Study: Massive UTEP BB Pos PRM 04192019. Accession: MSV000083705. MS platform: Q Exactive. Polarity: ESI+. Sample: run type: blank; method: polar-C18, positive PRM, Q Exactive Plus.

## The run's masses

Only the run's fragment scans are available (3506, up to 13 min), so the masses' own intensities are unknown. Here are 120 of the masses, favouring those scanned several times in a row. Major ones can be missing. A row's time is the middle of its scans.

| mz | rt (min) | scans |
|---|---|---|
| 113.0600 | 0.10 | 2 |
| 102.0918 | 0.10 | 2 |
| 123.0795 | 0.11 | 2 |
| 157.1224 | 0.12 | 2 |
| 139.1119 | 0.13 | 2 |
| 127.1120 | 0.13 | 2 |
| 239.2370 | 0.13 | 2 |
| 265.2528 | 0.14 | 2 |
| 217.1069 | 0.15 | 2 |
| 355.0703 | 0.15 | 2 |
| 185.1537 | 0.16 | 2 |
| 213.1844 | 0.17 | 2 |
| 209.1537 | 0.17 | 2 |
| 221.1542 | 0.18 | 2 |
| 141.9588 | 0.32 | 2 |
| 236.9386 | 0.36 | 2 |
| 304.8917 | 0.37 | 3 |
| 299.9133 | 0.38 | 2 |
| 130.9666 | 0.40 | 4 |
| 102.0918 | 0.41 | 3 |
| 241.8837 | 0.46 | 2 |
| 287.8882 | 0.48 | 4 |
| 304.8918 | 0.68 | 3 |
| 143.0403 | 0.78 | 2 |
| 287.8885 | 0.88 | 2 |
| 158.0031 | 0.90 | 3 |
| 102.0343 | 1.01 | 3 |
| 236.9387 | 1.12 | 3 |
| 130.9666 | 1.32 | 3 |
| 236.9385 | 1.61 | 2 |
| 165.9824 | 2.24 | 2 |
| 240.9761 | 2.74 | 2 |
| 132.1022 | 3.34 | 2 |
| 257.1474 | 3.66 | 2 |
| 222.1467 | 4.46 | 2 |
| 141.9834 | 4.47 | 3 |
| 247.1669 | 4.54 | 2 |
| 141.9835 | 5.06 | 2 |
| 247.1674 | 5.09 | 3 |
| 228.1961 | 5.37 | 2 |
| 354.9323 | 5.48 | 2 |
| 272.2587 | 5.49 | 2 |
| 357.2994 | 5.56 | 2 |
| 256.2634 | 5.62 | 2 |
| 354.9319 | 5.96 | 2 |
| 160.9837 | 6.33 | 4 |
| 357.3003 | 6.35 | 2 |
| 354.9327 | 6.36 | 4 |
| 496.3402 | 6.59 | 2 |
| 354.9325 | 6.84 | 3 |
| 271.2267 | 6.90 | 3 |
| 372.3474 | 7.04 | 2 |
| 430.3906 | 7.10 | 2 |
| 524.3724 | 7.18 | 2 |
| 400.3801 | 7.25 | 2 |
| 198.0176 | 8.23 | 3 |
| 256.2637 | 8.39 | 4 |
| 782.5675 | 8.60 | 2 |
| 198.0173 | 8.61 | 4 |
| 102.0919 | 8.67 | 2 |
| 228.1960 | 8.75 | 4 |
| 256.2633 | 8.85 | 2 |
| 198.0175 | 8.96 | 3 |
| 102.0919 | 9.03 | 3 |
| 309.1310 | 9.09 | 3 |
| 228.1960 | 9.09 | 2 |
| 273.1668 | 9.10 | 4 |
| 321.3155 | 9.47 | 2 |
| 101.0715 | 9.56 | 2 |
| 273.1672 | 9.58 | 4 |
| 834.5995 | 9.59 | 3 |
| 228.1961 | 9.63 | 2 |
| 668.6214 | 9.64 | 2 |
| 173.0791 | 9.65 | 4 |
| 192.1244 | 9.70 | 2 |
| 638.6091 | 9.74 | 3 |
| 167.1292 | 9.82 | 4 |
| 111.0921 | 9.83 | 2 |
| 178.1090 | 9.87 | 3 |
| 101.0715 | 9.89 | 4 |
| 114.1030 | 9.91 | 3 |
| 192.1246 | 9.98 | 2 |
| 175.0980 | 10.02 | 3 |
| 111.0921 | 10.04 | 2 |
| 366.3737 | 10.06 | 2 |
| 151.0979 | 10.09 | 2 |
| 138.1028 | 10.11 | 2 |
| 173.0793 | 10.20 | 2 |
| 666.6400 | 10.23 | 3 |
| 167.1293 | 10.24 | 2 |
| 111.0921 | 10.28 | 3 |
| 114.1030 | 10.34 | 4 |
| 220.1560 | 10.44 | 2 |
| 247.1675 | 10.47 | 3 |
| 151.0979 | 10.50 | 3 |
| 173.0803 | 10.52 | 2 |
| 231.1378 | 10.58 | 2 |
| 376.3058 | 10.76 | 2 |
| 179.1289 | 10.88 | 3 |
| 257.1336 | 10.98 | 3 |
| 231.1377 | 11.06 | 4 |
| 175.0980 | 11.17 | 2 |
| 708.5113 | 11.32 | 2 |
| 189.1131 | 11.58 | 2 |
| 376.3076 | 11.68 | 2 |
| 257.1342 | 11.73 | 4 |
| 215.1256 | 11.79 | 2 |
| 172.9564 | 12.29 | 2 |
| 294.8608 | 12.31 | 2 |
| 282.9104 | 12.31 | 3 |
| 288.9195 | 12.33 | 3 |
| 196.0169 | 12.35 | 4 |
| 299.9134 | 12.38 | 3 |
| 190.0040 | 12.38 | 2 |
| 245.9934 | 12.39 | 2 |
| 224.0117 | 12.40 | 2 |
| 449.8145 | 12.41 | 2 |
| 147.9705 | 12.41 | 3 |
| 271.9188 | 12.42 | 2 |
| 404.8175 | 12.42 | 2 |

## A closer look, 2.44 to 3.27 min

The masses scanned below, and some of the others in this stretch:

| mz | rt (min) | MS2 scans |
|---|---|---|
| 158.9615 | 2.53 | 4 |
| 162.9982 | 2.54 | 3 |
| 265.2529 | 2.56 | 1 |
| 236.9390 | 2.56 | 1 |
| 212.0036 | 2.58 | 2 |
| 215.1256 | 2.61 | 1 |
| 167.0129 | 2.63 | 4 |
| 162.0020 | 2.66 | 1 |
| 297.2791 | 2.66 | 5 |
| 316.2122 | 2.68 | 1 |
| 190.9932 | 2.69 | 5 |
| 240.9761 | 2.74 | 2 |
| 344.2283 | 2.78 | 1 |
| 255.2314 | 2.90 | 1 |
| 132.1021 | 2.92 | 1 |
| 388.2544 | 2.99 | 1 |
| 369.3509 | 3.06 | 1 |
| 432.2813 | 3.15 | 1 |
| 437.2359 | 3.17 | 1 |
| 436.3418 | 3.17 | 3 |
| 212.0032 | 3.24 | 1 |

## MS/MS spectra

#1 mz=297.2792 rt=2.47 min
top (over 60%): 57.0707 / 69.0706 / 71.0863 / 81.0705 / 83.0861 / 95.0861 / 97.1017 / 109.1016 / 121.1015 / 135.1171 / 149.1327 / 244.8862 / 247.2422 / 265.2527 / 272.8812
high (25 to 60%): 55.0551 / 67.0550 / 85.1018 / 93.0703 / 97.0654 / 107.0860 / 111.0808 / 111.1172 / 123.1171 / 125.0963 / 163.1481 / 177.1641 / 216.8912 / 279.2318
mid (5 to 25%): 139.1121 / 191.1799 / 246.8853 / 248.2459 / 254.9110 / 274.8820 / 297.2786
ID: A weak lead: FA 18:1 methyl ester, C19H36O2, [M+H]+. (p = 0.63)

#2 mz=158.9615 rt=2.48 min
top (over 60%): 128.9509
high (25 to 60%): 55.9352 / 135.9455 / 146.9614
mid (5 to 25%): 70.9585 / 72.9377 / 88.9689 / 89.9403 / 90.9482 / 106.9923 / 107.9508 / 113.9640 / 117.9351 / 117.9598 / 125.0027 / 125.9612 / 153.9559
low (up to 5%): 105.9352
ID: Likely salt cluster ion. (p = 0.80)

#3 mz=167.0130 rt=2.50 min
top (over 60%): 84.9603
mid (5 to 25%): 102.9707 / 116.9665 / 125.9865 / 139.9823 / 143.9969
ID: Likely inorganic or metal-containing ion. (p = 0.80)

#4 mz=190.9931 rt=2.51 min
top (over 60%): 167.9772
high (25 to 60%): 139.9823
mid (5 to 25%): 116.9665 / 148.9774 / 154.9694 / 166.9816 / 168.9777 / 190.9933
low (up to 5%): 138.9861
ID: Likely inorganic or metal-containing ion. (p = 0.80)

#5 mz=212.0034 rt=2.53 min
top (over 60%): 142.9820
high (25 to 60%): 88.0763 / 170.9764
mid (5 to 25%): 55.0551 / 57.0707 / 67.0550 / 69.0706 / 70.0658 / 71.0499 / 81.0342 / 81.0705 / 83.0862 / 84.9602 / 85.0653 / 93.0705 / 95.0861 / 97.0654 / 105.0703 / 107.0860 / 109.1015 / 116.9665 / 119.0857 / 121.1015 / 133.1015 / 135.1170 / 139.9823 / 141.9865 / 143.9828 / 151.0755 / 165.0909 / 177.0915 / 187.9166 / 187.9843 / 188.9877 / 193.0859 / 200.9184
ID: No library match. No confident formula. Low-mass fragments fit 81.0342 C5H5O+.

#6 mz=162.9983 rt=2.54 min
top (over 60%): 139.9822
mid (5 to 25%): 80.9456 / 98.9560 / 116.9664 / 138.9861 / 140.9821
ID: Likely inorganic or metal-containing ion. (p = 0.80)

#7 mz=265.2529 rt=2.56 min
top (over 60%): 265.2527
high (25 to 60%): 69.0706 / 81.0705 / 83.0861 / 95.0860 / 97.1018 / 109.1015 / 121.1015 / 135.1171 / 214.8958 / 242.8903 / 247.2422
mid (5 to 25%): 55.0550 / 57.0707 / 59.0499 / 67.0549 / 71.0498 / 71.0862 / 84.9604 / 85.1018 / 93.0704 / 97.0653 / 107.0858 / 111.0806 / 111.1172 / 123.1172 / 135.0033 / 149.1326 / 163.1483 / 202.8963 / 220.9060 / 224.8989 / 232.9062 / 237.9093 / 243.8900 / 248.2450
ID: Ion formula C18H33O+; adduct and structure open. (p = 1.00) Likely class: Fatty Acyls.

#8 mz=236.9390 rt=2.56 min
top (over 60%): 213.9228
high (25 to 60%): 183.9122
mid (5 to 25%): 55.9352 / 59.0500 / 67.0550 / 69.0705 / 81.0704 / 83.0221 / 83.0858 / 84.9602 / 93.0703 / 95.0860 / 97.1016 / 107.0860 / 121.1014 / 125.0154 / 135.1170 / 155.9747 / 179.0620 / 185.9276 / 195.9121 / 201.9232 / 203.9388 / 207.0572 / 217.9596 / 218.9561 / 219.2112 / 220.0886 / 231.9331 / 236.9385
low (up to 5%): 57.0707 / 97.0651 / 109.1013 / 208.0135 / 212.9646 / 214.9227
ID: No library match. No confident formula.

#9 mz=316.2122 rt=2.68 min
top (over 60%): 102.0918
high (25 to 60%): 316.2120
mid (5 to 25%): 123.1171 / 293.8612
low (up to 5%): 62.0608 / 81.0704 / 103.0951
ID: Likely formula C16H29NO5 ([M+H]+, ion C16H30NO5+). (p = 0.91). Likely class: Fatty Acyls.
Possible structures for C16H29NO5 [M+H]+ (probability): COC(=O)CCC(=O)OCCN1C(C)(C)CC(O)CC1(C)C (11%); CC1(C)CC(OC(=O)CCCC(=O)O)CC(C)(C)N1CCO (in silico) (3%); COC(=O)CCC(=O)OC1CC(C)(C)N(CCO)C(C)(C)C1 (in silico) (3%); none of these (83%)

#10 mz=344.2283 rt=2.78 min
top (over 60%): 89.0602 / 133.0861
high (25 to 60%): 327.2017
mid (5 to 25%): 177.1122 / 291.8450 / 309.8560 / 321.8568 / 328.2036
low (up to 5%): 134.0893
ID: C14H30O8, seen as [M+NH4]+; assigned to heptaethylene glycol, OCCOCCOCCOCCOCCOCCOCCO. (p = 0.93). Likely class: Organooxygen compounds.
Possible structures for C14H30O8 [M+NH4]+ (probability): heptaethylene glycol, OCCOCCOCCOCCOCCOCCOCCO (93%); none of these (7%)

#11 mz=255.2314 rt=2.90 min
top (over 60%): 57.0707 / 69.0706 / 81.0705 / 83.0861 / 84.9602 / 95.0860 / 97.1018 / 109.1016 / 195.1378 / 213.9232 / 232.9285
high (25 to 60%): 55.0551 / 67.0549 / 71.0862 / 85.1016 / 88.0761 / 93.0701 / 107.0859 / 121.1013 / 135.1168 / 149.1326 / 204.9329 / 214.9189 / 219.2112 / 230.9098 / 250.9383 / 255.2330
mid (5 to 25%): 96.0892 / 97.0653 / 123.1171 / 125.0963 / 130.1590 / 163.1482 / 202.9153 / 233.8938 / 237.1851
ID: Ion formula C16H31O2+; adduct and structure open. (p = 1.00) Likely class: Fatty Acyls.

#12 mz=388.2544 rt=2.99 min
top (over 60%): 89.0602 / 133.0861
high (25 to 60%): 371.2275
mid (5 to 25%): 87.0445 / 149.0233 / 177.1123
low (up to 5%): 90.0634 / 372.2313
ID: C16H34O9, seen as [M+NH4]+; assigned to Octaethylene glycol, OCCOCCOCCOCCOCCOCCOCCOCCO. (p = 0.90). Likely class: Organooxygen compounds.
Possible structures for C16H34O9 [M+NH4]+ (probability): Octaethylene glycol, OCCOCCOCCOCCOCCOCCOCCOCCO (90%); none of these (10%)

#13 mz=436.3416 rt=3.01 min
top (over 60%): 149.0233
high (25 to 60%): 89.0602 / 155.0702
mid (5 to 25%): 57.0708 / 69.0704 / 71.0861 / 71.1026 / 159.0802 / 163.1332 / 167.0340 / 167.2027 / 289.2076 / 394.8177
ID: Tentatively Diisononyl phthalate, CC(C)CCCCCCOC(=O)c1ccccc1C(=O)OCCCCCCC(C)C or a related isomer (C26H42O4, [M+NH4]+). (p = 0.53). Likely class: Benzene and substituted derivatives.
Possible structures for C26H42O4 [M+NH4]+ (probability): Diisononyl phthalate, CC(C)CCCCCCOC(=O)c1ccccc1C(=O)OCCCCCCC(C)C (19%); Dinonyl phthalate, CCCCCCCCCOC(=O)c1ccccc1C(=O)OCCCCCCCCC (5%); Octyl decyl phthalate, CCCCCCCCCCOC(=O)c1ccccc1C(=O)OCCCCCCCC (3%); none of these (73%)

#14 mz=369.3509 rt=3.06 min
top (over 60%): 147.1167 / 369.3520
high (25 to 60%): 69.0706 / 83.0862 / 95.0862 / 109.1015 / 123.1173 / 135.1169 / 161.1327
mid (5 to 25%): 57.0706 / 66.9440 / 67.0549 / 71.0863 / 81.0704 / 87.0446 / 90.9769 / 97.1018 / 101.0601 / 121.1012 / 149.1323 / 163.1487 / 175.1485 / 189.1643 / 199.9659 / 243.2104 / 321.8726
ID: Ion formula C27H45+; adduct and structure open. (p = 1.00) Likely class: Steroids and steroid derivatives.

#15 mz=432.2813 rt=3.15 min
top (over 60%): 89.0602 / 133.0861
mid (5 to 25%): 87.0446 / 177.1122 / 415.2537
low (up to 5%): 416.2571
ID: Likely Nonaethylene glycol, OCCOCCOCCOCCOCCOCCOCCOCCOCCO (C18H38O10, [M+NH4]+). (p = 0.88). Likely class: Organooxygen compounds.
Possible structures for C18H38O10 [M+NH4]+ (probability): Nonaethylene glycol, OCCOCCOCCOCCOCCOCCOCCOCCOCCO (88%); none of these (12%)

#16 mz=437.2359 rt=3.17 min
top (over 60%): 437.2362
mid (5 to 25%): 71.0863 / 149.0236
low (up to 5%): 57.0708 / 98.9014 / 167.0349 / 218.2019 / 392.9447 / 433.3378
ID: Elutes with scan 15, and together they fit one molecule, C18H38O10, as [M+NH4]+ there and [M+Na]+ here. Likely Nonaethylene glycol, OCCOCCOCCOCCOCCOCCOCCOCCOCCO (C18H38O10, [M+Na]+). (p = 0.82) Likely class: Organooxygen compounds. This ion alone may not settle the call.

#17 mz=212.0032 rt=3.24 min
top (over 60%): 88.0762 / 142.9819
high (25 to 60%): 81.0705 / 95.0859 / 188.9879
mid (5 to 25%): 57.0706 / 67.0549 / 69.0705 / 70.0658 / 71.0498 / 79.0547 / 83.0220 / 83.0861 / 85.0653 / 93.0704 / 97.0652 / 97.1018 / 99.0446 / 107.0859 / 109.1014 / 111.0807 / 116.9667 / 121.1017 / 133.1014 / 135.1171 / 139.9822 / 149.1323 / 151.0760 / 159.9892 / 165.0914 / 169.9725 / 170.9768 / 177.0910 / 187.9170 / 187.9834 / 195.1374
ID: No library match. No confident formula.

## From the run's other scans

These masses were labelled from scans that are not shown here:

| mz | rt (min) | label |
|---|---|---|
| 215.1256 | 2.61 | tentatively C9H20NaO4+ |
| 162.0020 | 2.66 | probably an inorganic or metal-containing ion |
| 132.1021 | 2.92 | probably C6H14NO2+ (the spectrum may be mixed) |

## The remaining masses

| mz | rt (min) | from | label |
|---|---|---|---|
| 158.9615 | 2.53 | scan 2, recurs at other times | probably a salt cluster ion (perhaps background, or a peak's tail) |
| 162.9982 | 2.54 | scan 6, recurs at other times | probably an inorganic or metal-containing ion (perhaps background, or a peak's tail) |
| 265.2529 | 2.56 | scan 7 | C18H33O+ |
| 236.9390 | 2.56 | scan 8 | no label |
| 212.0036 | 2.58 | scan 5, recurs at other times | no label (perhaps background, or a peak's tail) |
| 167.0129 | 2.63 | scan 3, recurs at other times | probably an inorganic or metal-containing ion (perhaps background, or a peak's tail) |
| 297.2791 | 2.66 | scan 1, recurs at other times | tentatively FA 18:1 methyl ester, C19H36O2 [M+H]+ (perhaps background, or a peak's tail) |
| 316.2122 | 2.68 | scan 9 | probably C16H29NO5 [M+H]+ |
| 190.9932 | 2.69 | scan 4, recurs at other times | probably an inorganic or metal-containing ion (perhaps background, or a peak's tail) |
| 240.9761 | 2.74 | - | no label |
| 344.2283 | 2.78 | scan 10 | heptaethylene glycol, C14H30O8 [M+NH4]+, usually a lab contaminant |
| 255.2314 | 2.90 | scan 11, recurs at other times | C16H31O2+ (perhaps background, or a peak's tail) |
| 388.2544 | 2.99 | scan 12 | Octaethylene glycol, C16H34O9 [M+NH4]+, usually a lab contaminant |
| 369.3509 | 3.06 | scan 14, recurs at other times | C27H45+ (perhaps background, or a peak's tail) |
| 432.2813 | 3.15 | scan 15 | likely Nonaethylene glycol, C18H38O10 [M+NH4]+, usually a lab contaminant |
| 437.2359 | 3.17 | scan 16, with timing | probably [M+Na]+ of the molecule that gives 432.2813 (likely Nonaethylene glycol), usually a lab contaminant |
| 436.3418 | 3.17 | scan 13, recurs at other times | tentatively Diisononyl phthalate or an isomer, C26H42O4 [M+NH4]+, usually a lab contaminant (perhaps background, or a peak's tail) |
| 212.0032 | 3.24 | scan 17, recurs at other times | no label (perhaps background, or a peak's tail) |

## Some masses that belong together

- At 3.15 min, 2 masses probably come from one molecule, likely Nonaethylene glycol (C18H38O10), usually a lab contaminant: 432.2813 [M+NH4]+ and 437.2359 [M+Na]+.